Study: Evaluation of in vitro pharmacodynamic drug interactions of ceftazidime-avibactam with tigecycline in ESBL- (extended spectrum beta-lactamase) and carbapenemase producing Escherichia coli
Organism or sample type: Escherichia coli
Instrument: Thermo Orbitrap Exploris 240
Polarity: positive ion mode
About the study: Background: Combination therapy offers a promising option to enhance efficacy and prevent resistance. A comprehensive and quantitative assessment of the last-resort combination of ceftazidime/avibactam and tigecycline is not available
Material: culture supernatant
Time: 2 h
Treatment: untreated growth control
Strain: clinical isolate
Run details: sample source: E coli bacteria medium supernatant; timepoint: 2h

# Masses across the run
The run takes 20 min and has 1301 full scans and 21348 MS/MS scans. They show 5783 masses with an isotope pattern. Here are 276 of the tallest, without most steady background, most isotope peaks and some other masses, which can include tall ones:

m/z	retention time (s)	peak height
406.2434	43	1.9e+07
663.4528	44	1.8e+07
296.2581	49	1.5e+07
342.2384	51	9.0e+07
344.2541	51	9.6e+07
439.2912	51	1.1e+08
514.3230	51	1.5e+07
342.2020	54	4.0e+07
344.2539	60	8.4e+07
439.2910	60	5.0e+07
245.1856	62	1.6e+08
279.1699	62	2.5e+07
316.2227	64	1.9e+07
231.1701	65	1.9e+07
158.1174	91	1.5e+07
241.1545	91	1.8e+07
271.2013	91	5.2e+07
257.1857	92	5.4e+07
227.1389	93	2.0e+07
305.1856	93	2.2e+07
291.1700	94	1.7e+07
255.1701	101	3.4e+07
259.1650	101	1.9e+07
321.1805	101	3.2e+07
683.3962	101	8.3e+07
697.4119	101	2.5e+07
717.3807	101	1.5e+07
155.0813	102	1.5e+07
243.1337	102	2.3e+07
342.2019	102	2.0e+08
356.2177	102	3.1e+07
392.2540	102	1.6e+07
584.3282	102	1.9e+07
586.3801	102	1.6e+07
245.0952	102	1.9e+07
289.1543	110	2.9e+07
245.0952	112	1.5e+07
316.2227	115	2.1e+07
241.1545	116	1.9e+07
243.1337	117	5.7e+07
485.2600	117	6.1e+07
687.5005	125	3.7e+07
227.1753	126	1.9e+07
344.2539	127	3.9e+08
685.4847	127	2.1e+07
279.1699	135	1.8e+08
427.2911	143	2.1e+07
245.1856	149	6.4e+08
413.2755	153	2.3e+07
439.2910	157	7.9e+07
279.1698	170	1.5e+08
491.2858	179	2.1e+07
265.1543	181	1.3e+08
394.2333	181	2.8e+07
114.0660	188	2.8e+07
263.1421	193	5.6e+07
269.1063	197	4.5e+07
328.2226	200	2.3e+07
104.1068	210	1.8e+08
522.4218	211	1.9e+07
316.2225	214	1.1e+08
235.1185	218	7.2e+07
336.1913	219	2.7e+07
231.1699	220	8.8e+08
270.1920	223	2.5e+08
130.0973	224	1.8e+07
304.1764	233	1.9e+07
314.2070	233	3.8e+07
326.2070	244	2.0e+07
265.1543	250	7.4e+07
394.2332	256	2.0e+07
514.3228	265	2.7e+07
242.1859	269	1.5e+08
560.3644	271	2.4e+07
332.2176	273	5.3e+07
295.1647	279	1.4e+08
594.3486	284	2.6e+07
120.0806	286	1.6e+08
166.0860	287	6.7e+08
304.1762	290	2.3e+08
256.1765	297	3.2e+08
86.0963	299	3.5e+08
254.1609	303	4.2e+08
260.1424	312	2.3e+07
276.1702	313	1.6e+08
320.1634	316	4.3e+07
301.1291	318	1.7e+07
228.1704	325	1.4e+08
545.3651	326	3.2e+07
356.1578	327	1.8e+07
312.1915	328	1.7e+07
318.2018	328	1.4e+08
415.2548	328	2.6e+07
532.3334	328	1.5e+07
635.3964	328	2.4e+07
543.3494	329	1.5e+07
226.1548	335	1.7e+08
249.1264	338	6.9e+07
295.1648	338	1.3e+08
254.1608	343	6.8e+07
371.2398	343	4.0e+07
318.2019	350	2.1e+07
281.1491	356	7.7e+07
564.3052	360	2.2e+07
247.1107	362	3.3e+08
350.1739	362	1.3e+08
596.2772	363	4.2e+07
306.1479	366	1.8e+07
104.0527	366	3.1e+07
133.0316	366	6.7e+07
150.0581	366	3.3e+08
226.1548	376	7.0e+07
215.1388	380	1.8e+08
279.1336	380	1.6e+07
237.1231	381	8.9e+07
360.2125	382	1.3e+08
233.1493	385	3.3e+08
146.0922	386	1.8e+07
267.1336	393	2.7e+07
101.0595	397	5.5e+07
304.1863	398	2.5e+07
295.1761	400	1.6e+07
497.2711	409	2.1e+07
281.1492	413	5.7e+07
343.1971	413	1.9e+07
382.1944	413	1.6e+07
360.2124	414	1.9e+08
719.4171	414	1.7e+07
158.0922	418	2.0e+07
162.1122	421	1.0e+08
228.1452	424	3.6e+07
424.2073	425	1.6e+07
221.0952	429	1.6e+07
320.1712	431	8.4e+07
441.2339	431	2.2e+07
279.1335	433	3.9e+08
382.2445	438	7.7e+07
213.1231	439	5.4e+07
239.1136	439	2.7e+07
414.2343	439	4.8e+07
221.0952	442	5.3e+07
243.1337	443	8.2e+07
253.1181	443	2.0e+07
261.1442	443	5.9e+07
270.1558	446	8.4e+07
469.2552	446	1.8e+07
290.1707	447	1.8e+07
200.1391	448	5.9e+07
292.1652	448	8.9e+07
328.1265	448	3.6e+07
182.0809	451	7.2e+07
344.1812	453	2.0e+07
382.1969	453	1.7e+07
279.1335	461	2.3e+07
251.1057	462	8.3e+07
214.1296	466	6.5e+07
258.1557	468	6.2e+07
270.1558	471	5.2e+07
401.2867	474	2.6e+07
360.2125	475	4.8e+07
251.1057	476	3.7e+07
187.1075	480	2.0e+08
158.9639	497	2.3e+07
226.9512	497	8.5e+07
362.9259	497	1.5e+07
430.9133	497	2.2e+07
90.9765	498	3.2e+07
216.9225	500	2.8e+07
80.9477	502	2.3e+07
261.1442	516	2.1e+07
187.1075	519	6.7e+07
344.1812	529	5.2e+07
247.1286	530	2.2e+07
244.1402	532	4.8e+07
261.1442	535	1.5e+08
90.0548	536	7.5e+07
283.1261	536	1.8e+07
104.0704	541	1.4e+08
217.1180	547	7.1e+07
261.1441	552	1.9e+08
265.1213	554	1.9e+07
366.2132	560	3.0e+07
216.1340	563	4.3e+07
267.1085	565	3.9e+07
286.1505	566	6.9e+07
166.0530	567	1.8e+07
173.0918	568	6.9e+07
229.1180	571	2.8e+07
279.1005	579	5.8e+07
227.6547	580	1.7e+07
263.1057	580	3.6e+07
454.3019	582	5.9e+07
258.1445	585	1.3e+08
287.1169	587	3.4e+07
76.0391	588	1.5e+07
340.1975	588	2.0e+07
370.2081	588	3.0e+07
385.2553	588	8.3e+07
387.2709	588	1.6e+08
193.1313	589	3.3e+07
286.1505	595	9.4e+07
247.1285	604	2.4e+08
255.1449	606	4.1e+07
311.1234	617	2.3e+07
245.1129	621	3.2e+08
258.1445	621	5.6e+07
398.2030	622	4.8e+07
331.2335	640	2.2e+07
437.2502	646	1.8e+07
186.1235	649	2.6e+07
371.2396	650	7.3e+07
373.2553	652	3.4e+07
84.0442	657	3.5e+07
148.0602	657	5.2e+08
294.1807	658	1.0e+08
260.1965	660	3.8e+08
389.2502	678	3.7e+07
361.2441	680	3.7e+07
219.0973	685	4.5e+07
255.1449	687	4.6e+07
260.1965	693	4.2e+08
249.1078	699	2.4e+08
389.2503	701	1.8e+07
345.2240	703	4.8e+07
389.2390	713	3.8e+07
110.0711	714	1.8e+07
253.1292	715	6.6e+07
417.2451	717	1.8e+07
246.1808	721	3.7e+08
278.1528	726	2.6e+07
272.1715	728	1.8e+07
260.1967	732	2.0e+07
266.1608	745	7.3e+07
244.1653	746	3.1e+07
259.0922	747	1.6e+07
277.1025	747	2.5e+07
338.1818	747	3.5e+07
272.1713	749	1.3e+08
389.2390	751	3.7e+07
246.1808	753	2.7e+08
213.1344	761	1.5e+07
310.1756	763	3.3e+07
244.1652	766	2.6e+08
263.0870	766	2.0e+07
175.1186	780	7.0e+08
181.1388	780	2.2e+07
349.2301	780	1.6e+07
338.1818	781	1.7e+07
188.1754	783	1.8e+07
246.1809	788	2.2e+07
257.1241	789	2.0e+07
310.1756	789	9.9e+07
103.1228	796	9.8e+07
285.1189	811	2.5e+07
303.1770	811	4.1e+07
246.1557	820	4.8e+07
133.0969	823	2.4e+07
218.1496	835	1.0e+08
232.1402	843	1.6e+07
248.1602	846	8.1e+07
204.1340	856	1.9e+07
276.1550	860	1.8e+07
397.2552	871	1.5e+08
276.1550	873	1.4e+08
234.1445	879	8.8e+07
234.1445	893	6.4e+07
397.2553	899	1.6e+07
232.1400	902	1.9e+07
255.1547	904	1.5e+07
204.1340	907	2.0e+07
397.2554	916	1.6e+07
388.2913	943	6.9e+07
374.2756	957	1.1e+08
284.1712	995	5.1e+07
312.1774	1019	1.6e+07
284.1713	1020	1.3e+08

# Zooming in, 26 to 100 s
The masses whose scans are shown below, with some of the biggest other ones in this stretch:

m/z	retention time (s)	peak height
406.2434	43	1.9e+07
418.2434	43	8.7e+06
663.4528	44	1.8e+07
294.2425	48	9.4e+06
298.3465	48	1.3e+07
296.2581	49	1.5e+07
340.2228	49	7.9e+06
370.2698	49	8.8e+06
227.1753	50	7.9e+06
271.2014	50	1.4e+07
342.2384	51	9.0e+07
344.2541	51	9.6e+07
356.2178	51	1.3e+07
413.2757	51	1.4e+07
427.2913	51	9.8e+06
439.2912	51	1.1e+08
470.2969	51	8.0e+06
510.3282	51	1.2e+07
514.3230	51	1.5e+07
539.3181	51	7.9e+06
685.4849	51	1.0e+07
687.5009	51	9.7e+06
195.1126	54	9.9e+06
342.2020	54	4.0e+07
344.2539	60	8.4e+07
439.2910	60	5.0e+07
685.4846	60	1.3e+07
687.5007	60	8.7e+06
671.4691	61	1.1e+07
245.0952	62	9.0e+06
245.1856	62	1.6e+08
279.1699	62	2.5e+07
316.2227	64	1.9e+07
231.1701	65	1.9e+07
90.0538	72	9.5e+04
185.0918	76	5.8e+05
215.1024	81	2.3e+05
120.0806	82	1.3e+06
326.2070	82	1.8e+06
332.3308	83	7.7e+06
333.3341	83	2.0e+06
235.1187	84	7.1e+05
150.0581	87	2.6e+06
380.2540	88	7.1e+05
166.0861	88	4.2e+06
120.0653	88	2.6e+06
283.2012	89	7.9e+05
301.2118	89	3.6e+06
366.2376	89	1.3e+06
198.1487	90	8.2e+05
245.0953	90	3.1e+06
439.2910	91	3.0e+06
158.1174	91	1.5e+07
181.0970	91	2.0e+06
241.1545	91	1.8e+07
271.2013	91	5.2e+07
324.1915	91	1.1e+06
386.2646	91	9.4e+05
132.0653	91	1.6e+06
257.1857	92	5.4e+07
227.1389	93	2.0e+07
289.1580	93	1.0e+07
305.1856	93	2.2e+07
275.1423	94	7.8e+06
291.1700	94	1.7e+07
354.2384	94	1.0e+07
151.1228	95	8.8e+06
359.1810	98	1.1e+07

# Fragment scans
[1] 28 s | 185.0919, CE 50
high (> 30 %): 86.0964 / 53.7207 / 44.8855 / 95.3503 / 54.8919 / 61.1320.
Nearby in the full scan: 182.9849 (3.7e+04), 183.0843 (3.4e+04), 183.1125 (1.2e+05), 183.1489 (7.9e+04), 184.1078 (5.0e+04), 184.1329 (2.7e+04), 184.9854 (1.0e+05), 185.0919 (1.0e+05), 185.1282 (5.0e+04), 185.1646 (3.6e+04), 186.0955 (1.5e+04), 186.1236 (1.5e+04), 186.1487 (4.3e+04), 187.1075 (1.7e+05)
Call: The ion is C8H13N2O3+. This scan alone may not settle the call. Much of the strong signal is not assigned to this ion. The spectrum may be mixed.

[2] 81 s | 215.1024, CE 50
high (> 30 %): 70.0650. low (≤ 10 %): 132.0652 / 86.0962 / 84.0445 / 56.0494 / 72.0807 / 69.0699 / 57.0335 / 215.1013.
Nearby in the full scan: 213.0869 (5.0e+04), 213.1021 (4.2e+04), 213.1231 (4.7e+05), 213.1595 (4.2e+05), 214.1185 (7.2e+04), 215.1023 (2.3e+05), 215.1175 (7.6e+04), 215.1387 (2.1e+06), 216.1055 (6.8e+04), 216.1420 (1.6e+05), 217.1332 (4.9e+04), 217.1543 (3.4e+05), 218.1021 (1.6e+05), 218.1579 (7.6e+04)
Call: Small ions: 132.0652 C5H10NO3+, 86.0962 C5H12N+, 70.0650 C4H8N+. Commonly read as 70.0650 (proline immonium), though other structures fit. The spectrum may be mixed.

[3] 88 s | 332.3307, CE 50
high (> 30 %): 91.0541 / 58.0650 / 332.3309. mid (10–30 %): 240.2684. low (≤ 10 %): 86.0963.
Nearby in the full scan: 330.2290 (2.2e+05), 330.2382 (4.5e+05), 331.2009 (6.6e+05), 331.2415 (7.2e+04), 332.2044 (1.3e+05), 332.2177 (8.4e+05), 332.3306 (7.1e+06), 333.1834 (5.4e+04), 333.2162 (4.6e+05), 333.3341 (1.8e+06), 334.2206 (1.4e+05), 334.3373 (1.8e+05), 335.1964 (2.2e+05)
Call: The ion is C23H42N+. (p = 1.00).
Peak assignments:
- 58.0650: C3H8N+
- 91.0541: C7H7+
- 240.2684: C16H34N+ loss of C7H8
- 332.3309: C23H42N+ (precursor)

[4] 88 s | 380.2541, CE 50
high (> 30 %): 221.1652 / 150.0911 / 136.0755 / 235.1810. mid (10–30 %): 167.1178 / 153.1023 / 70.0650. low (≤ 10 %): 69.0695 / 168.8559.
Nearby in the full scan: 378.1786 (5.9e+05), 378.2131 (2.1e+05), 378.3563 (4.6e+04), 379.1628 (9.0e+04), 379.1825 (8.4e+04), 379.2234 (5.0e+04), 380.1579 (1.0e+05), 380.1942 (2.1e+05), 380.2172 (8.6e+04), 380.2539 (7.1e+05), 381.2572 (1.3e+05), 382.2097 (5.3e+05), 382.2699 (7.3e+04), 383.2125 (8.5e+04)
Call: Best ion formula, uncertain: C20H34N3O4+. (p = 0.68).
Peak assignments:
- 69.0695: C5H9+
- 70.0650: C4H8N+
- 136.0755: C8H10NO+
- 150.0911: C9H12NO+
- 153.1023: C8H13N2O+
- 167.1178: C9H15N2O+
- 221.1652: C13H21N2O+
- 235.1810: C14H23N2O+

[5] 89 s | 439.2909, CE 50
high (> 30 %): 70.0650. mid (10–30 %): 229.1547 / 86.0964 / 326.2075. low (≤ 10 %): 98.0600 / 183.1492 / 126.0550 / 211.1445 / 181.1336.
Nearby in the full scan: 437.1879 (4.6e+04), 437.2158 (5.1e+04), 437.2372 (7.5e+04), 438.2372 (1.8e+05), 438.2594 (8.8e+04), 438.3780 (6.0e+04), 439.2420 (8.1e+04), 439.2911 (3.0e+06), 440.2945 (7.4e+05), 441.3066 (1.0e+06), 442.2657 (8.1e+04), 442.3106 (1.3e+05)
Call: Ion C22H39N4O5+, likely [M+H]+ of C22H38N4O5; structure open. (p = 0.99). Class: Polypeptides.
Structure candidates for C22H38N4O5 [M+H]+, most likely first:
- CC(C)CC(N)C(=O)N1CCCC1C(=O)N1CCCC1C(=O)NC(CC(C)C)C(=O)O: 0.04
- CCC(C)C(NC(=O)C1CCCN1C(=O)C1CCCN1C(=O)C(N)CC(C)C)C(=O)O (in silico): 0.04
- CCC(C)C(N)C(=O)N1CCCC1C(=O)N1CCCC1C(=O)NC(C(=O)O)C(C)CC (in silico): 0.03
- CCC(C)C(N)C(=O)N1CCCC1C(=O)N1CCCC1C(=O)NC(CC(C)C)C(=O)O (in silico): 0.03
- something else: 0.86
Peak assignments:
- 70.0650: C4H8N+
- 86.0964: C5H12N+
- 98.0600: C5H8NO+
- 183.1492: C10H19N2O+
- 229.1547: C11H21N2O3+
- 326.2075: C16H28N3O4+

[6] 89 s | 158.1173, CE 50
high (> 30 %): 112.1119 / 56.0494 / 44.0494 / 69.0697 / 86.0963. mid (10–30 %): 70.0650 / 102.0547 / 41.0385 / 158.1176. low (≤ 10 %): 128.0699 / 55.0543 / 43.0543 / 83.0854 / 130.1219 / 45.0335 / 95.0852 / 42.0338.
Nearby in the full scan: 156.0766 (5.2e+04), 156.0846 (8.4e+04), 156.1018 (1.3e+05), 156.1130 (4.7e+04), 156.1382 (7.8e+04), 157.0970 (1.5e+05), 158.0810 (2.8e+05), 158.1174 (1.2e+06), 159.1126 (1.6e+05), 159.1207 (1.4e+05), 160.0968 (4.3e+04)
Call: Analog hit: 2-methyl-2-(piperidin-1-yl)propanoic acid | CC(C)(C(=O)O)N1CCCCC1 | [M+H]+ | delta -14.0157 | -CH2. Likely C8H15NO2, observed as [M+H]+. Suggests one CH2 fewer (demethylated form or lower homolog). The link is tentative.
Peak assignments:
- 41.0385: C3H5+
- 42.0338: C2H4N+
- 44.0494: C2H6N+
- 45.0335: C2H5O+
- 55.0543: C4H7+
- 56.0494: C3H6N+
- 69.0697: C5H9+ loss of C3H7NO2
- 70.0650: C4H8N+ loss of C4H8O2
- 86.0963: C5H12N+ loss of C3H4O2
- 112.1119: C7H14N+ loss of CH2O2
- 158.1176: C8H16NO2+ (precursor)

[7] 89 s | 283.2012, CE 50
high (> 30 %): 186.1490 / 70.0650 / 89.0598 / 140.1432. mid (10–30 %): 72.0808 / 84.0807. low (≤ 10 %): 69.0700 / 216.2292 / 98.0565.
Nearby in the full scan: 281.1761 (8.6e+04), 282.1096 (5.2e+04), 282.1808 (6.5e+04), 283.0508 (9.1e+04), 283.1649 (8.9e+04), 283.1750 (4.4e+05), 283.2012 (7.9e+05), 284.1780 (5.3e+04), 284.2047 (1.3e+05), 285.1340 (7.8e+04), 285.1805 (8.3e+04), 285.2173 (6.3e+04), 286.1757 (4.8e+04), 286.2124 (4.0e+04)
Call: Ion C15H27N2O3+, likely [M+H]+ of C15H26N2O3; structure open. (p = 0.76).
Peak assignments:
- 69.0700: C5H9+
- 70.0650: C4H8N+
- 72.0808: C4H10N+
- 84.0807: C5H10N+
- 140.1432: C9H18N+
- 186.1490: C10H20NO2+ loss of C5H7NO

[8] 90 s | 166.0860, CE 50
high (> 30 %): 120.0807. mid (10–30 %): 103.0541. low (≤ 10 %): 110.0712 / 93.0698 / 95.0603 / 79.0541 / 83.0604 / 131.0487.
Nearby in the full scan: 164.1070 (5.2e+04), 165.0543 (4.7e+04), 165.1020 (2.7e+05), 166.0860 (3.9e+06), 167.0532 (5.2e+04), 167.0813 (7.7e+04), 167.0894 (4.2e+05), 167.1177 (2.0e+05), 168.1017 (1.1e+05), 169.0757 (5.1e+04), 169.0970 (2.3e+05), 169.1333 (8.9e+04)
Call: The ion is C9H12NO2+. Possibly formed in the source. (p = 1.00).
Peak assignments:
- 103.0541: C8H7+ loss of CH5NO2
- 120.0807: C8H10N+ loss of CH2O2

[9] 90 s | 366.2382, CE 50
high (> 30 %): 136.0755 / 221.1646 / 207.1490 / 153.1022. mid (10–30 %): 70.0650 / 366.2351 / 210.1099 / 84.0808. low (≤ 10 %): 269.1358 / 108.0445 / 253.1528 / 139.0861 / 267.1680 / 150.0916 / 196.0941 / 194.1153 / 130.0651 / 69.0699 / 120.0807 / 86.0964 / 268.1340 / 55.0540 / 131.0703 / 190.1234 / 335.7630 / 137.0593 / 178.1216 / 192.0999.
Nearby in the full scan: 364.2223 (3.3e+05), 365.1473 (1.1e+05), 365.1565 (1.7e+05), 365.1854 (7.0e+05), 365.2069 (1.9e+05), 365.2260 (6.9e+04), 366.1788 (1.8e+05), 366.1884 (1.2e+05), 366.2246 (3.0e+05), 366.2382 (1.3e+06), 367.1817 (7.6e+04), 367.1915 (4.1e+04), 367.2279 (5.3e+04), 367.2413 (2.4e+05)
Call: The ion is C19H32N3O4+. Another ion of the same compound would help confirm this. (p = 0.93).
Peak assignments:
- 69.0699: C5H9+
- 70.0650: C4H8N+
- 84.0808: C5H10N+
- 108.0445: C6H6NO+
- 130.0651: C9H8N+
- 136.0755: C8H10NO+
- 139.0861: C7H11N2O+
- 150.0916: C9H12NO+
- 153.1022: C8H13N2O+
- 207.1490: C12H19N2O+
- 221.1646: C13H21N2O+
- 366.2351: C19H32N3O4+ (precursor)

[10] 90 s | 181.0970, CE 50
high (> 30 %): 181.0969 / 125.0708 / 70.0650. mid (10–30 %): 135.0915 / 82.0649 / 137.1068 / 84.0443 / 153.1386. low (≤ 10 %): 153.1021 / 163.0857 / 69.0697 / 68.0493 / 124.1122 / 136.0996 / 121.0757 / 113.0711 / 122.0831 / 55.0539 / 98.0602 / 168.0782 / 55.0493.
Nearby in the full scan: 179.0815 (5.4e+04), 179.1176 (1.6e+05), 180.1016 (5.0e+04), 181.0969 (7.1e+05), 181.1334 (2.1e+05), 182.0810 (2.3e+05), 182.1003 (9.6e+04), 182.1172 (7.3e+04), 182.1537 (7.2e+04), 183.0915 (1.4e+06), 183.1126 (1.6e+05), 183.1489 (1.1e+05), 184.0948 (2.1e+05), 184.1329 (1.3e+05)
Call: The ion is C9H13N2O2+. (p = 0.97).
Peak assignments:
- 55.0539: C4H7+
- 68.0493: C4H6N+
- 69.0697: C5H9+
- 70.0650: C4H8N+
- 82.0649: C5H8N+ loss of C4H5NO2
- 84.0443: C4H6NO+ loss of C5H7NO
- 98.0602: C5H8NO+ loss of C4H5NO
- 113.0711: C5H9N2O+ loss of C4H4O
- 121.0757: C7H9N2+ loss of C2H4O2
- 125.0708: C6H9N2O+ loss of C3H4O
- 135.0915: C8H11N2+ loss of CH2O2
- 137.1068: C8H13N2+ loss of CO2
- 153.1021: C8H13N2O+ loss of CO
- 163.0857: C9H11N2O+ loss of H2O
- 181.0969: C9H13N2O2+ (precursor)

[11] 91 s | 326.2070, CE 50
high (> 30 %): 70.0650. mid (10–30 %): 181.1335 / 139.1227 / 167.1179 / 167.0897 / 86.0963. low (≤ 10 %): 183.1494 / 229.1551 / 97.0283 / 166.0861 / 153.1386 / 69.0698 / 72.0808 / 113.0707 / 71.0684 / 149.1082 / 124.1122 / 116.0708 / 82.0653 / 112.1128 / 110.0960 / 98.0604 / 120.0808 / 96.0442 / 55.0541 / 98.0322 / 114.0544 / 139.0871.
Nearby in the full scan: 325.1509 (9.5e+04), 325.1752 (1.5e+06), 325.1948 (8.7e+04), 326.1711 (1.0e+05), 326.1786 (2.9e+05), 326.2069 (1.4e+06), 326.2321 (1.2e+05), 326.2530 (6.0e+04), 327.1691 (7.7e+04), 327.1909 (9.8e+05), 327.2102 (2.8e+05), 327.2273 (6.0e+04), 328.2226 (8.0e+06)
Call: Ion C16H28N3O4+, likely [M+H]+ of C16H27N3O4; structure open. (p = 0.97).
Peak assignments:
- 69.0698: C5H9+
- 70.0650: C4H8N+
- 72.0808: C4H10N+
- 82.0653: C5H8N+
- 86.0963: C5H12N+
- 97.0283: C5H5O2+
- 113.0707: C5H9N2O+
- 116.0708: C5H10NO2+
- 124.1122: C8H14N+
- 139.1227: C8H15N2+
- 153.1386: C9H17N2+
- 166.0861: C9H12NO2+
- 167.1179: C9H15N2O+
- 181.1335: C10H17N2O+
- 183.1494: C10H19N2O+
- 229.1551: C11H21N2O3+ loss of C5H7NO

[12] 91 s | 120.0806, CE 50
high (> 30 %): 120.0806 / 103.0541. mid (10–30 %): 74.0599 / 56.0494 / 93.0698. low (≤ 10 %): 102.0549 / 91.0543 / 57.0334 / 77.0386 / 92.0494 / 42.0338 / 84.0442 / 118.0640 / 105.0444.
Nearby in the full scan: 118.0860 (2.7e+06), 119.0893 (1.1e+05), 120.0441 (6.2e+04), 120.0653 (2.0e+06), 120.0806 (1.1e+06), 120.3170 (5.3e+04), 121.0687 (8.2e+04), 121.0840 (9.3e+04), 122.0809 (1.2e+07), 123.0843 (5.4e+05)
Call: The ion is C8H10N+. (p = 1.00).
Peak assignments:
- 56.0494: C3H6N+ loss of C5H4
- 77.0386: C6H5+ loss of C2H5N
- 91.0543: C7H7+ loss of CH3N
- 93.0698: C7H9+ loss of HCN
- 103.0541: C8H7+ loss of NH3
- 120.0806: C8H10N+ (precursor)

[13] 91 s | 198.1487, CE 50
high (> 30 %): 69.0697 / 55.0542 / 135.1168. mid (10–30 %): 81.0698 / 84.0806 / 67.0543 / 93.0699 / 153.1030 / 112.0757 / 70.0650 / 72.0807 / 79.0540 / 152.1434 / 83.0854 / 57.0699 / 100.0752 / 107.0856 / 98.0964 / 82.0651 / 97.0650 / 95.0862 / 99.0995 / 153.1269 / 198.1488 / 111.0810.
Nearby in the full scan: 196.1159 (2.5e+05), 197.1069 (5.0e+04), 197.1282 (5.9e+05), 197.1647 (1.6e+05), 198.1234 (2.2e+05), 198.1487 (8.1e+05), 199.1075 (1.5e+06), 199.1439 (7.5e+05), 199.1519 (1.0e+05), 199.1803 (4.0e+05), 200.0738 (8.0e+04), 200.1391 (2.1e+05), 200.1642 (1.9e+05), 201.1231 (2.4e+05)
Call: The ion is C11H20NO2+. (p = 0.98).
Peak assignments:
- 55.0542: C4H7+
- 57.0699: C4H9+
- 67.0543: C5H7+
- 69.0697: C5H9+
- 70.0650: C4H8N+
- 72.0807: C4H10N+
- 79.0540: C6H7+
- 81.0698: C6H9+
- 82.0651: C5H8N+
- 83.0854: C6H11+
- 84.0806: C5H10N+
- 93.0699: C7H9+
- 95.0862: C7H11+
- 97.0650: C6H9O+
- 98.0964: C6H12N+
- 100.0752: C5H10NO+ loss of C6H10O
- 107.0856: C8H11+ loss of C3H9NO2
- 111.0810: C7H11O+ loss of C4H9NO
- 112.0757: C6H10NO+ loss of C5H10O
- 135.1168: C10H15+ loss of CH5NO2
- 152.1434: C10H18N+ loss of CH2O2
- 153.1269: C10H17O+ loss of CH3NO
- 198.1488: C11H20NO2+ (precursor)

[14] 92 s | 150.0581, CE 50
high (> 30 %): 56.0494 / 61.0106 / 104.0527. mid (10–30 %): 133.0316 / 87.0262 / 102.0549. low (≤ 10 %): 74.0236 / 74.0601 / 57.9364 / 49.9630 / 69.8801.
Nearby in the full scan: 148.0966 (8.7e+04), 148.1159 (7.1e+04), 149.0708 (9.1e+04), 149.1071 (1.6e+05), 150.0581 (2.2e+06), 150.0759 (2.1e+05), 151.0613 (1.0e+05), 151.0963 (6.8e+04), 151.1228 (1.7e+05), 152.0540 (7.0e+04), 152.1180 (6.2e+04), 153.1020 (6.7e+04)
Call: Methionine, C5H11NO2S, [M+H]+, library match (level 2). SMILES CSCCC(N)C(=O)O Regioisomers cannot be ruled out by MS2.
Peak assignments:
- 56.0494: C3H6N+ loss of C2H6O2S
- 61.0106: C2H5S+ loss of C3H7NO2
- 74.0236: C2H4NO2+ loss of C3H8S
- 74.0601: C3H8NO+ loss of C2H4OS
- 87.0262: C4H7S+ loss of CH5NO2
- 102.0549: C4H8NO2+ loss of CH4S
- 104.0527: C4H10NS+ loss of CH2O2
- 133.0316: C5H9O2S+ loss of NH3

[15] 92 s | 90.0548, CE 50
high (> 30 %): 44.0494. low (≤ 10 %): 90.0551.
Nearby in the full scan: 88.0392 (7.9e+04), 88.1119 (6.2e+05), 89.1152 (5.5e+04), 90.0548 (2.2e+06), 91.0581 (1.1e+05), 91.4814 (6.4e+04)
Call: The ion is C3H8NO2+. This scan alone may not settle the call. (p = 0.98).
Structure candidates for C3H7NO2 [M+H]+, most likely first:
- Alanine, CC(N)C(=O)O: 0.26
- something else: 0.74
Peak assignments:
- 44.0494: C2H6N+ loss of CH2O2
- 90.0551: C3H8NO2+ (precursor)

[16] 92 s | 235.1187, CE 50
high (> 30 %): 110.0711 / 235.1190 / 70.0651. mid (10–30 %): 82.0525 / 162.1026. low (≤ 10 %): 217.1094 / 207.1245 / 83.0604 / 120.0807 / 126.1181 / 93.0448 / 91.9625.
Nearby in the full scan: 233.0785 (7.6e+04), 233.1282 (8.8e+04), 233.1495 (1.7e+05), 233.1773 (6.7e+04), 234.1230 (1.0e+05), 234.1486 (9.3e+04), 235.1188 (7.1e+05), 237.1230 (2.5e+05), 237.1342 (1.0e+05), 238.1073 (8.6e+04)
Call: [M+H]+, C11H14N4O2, O=C1NC(Cc2cnc[nH]2)C(=O)N2CCCC12, Cyclo(his-pro) [level 2] Stereochemistry is not determined.
Peak assignments:
- 70.0651: C4H8N+
- 83.0604: C4H7N2+
- 93.0448: C5H5N2+
- 110.0711: C5H8N3+
- 162.1026: C9H12N3+ loss of C2H3NO2
- 207.1245: C10H15N4O+ loss of CO
- 235.1190: C11H15N4O2+ (precursor)

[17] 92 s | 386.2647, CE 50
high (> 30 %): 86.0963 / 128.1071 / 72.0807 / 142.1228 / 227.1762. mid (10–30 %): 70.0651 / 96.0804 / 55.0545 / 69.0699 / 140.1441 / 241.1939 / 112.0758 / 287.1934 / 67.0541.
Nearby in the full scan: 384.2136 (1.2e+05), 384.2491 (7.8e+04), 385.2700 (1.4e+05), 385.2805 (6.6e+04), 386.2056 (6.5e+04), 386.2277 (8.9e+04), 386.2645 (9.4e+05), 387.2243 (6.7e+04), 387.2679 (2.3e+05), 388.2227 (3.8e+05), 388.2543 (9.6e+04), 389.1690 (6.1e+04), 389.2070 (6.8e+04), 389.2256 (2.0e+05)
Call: Ion C19H36N3O5+, likely [M+H]+ of C19H35N3O5; structure open. (p = 0.94).
Peak assignments:
- 55.0545: C4H7+
- 67.0541: C5H7+
- 69.0699: C5H9+
- 70.0651: C4H8N+
- 72.0807: C4H10N+
- 86.0963: C5H12N+
- 96.0804: C6H10N+
- 112.0758: C6H10NO+
- 128.1071: C7H14NO+
- 140.1441: C9H18N+
- 142.1228: C8H16NO+
- 241.1939: C18H25+

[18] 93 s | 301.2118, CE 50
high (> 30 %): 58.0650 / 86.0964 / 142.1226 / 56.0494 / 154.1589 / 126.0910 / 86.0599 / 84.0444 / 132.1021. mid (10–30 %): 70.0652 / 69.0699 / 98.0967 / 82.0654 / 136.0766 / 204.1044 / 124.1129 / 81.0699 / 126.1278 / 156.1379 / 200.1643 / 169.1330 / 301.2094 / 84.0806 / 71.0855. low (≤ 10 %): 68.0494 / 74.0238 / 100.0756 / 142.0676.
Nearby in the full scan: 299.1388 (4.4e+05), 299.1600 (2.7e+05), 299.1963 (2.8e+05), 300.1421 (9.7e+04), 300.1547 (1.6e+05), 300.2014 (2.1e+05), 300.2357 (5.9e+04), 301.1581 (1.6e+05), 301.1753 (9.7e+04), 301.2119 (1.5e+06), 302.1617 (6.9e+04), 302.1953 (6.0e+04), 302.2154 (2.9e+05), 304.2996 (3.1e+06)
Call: Ion C15H29N2O4+, likely [M+H]+ of C15H28N2O4; structure open. (p = 0.93).
Peak assignments:
- 56.0494: C3H6N+
- 58.0650: C3H8N+
- 68.0494: C4H6N+
- 69.0699: C5H9+
- 70.0652: C4H8N+
- 71.0855: C5H11+
- 74.0238: C2H4NO2+
- 81.0699: C6H9+
- 82.0654: C5H8N+
- 84.0444: C4H6NO+
- 84.0806: C5H10N+
- 86.0599: C4H8NO+
- 86.0964: C5H12N+
- 98.0967: C6H12N+
- 100.0756: C5H10NO+
- 124.1129: C8H14N+
- 126.0910: C7H12NO+
- 126.1278: C8H16N+
- 132.1021: C6H14NO2+
- 142.1226: C8H16NO+
- 154.1589: C10H20N+
- 156.1379: C9H18NO+
- 169.1330: C9H17N2O+
- 200.1643: C11H22NO2+
- 301.2094: C15H29N2O4+ (precursor)

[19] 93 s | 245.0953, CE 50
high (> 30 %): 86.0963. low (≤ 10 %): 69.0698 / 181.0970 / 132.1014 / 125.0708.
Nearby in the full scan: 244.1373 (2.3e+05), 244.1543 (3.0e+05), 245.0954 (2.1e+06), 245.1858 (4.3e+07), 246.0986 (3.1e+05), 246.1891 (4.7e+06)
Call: Ion C10H17N2O3S+, likely [M+H]+ of C10H16N2O3S; structure open. (p = 0.76) The spectrum may be mixed.
Structure candidates for C10H16N2O3S [M+H]+, most likely first:
- Cyclo(L-Pro-OMet), C[S+]([O-])CCC1NC(=O)C2CCCN2C1=O: 0.15
- something else: 0.85
Peak assignments:
- 69.0698: C5H9+
- 86.0963: C5H12N+
- 181.0970: C9H13N2O2+ loss of CH4OS

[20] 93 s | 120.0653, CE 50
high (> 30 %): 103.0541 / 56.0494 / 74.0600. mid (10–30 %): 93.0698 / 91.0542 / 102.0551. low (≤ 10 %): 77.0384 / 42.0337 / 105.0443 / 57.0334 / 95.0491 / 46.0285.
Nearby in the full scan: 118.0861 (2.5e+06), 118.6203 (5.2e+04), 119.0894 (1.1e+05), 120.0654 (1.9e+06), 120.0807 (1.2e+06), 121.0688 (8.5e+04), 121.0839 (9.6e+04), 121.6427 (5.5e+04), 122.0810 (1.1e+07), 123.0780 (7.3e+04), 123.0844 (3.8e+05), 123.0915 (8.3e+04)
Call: The ion is C4H10NO3+.

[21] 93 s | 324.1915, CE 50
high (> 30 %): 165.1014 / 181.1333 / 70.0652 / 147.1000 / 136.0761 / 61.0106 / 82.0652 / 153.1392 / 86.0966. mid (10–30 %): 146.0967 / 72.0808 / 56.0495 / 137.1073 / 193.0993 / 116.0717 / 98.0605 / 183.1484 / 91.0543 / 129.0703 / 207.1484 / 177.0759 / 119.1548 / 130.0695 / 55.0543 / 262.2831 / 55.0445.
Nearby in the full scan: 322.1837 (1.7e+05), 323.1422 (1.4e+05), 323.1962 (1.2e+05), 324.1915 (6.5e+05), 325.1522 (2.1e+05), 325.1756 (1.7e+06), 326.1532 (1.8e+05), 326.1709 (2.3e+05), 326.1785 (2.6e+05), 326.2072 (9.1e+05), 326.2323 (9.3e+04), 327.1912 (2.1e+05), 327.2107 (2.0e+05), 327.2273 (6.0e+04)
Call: Best ion formula, uncertain: C16H26N3O4+. This scan alone may not settle the call. (p = 0.72).
Peak assignments:
- 55.0543: C4H7+
- 56.0495: C3H6N+
- 70.0652: C4H8N+
- 72.0808: C4H10N+
- 82.0652: C5H8N+
- 86.0966: C5H12N+
- 91.0543: C7H7+
- 98.0605: C5H8NO+
- 129.0703: C10H9+
- 136.0761: C8H10NO+
- 137.1073: C8H13N2+
- 146.0967: C10H12N+
- 153.1392: C9H17N2+
- 165.1014: C9H13N2O+
- 181.1333: C10H17N2O+
- 183.1484: C10H19N2O+
- 207.1484: C12H19N2O+

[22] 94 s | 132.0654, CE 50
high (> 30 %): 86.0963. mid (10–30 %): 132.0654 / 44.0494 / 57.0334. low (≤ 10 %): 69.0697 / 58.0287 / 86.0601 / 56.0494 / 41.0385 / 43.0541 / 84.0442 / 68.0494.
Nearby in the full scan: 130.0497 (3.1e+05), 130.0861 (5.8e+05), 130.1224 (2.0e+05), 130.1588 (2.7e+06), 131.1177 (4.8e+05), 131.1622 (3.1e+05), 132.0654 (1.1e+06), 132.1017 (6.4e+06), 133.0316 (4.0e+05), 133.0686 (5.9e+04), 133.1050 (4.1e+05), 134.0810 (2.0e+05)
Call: The ion is C5H10NO3+. Much of the strong signal is not assigned to this ion. The spectrum may be mixed.

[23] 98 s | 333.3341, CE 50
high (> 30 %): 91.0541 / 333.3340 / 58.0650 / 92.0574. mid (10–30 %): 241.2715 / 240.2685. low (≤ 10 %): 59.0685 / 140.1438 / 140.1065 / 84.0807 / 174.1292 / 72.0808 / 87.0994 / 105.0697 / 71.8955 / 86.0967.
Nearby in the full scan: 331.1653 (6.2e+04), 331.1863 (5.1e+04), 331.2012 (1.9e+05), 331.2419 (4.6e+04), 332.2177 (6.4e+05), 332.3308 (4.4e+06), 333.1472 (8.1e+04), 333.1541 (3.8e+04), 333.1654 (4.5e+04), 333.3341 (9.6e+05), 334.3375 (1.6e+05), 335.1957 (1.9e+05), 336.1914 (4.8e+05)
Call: The ion is C23H42N+. What was isolated is the M+1 isotope of that ion. (p = 0.98)

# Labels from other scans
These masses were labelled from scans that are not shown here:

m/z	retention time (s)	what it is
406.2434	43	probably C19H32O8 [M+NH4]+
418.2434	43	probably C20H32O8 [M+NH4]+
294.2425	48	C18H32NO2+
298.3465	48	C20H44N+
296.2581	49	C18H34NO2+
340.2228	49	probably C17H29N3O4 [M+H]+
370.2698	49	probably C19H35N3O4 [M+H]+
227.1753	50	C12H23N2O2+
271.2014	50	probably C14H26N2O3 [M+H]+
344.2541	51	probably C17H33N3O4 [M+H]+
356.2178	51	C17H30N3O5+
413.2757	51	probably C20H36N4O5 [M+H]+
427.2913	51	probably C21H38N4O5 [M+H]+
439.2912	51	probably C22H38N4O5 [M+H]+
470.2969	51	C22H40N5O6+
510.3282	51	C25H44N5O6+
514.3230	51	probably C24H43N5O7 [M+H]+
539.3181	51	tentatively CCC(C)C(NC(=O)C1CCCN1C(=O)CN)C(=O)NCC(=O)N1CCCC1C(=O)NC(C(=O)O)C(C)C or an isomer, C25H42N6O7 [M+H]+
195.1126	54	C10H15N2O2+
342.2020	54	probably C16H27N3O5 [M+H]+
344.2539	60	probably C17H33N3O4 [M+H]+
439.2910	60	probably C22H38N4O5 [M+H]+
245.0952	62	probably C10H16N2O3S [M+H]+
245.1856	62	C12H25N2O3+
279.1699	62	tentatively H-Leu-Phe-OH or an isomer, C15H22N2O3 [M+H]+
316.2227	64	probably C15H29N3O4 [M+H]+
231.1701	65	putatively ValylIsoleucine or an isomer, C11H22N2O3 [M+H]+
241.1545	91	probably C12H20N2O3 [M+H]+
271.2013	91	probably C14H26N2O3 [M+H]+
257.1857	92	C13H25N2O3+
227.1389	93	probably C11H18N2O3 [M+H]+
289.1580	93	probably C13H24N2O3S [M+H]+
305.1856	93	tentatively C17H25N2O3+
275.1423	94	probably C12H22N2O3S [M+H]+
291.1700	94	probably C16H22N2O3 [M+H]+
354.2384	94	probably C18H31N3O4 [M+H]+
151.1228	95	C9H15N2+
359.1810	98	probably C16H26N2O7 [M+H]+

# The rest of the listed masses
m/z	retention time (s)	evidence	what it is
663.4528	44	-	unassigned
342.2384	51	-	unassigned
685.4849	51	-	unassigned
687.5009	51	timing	probably [2M+H]+ of the molecule that gives 344.2541 (C17H33N3O4)
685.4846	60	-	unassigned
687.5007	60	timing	probably [2M+H]+ of the molecule that gives 344.2539 (C17H33N3O4)
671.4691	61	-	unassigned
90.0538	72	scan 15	probably C3H8NO2+
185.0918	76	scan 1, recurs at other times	probably C8H13N2O3+ (the spectrum may be mixed) (perhaps background, or a peak's tail)
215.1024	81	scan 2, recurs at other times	unassigned (perhaps background, or a peak's tail)
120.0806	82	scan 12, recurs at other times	C8H10N+ (perhaps background, or a peak's tail)
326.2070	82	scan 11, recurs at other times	probably C16H27N3O4 [M+H]+ (perhaps background, or a peak's tail)
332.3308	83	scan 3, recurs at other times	C23H42N+ (perhaps background, or a peak's tail)
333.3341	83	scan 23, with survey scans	probably an isotope peak of 332.3308
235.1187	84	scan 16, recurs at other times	putatively Cyclo(his-pro), C11H14N4O2 [M+H]+ (perhaps background, or a peak's tail)
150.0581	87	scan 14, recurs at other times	putatively Methionine, C5H11NO2S [M+H]+ (perhaps background, or a peak's tail)
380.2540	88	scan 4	tentatively C20H34N3O4+
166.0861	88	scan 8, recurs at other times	C9H12NO2+ (perhaps background, or a peak's tail)
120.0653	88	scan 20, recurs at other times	probably C4H10NO3+ (perhaps background, or a peak's tail)
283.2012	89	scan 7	probably C15H26N2O3 [M+H]+
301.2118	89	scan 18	probably C15H28N2O4 [M+H]+
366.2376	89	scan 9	probably C19H32N3O4+
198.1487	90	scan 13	C11H20NO2+
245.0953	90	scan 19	probably C10H16N2O3S [M+H]+ (the spectrum may be mixed)
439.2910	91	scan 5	probably C22H38N4O5 [M+H]+
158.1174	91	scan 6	probably C8H15NO2 [M+H]+
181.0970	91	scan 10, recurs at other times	C9H13N2O2+ (perhaps background, or a peak's tail)
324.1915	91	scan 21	tentatively C16H26N3O4+
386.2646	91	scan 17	probably C19H35N3O5 [M+H]+
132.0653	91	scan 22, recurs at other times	probably C5H10NO3+ (the spectrum may be mixed) (perhaps background, or a peak's tail)

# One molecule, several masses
- At 51 s, 2 masses probably come from one molecule, C17H33N3O4: 344.2541 [M+H]+ and 687.5009 [2M+H]+.
- At 60 s, 2 masses probably come from one molecule, C17H33N3O4: 344.2539 [M+H]+ and 687.5007 [2M+H]+.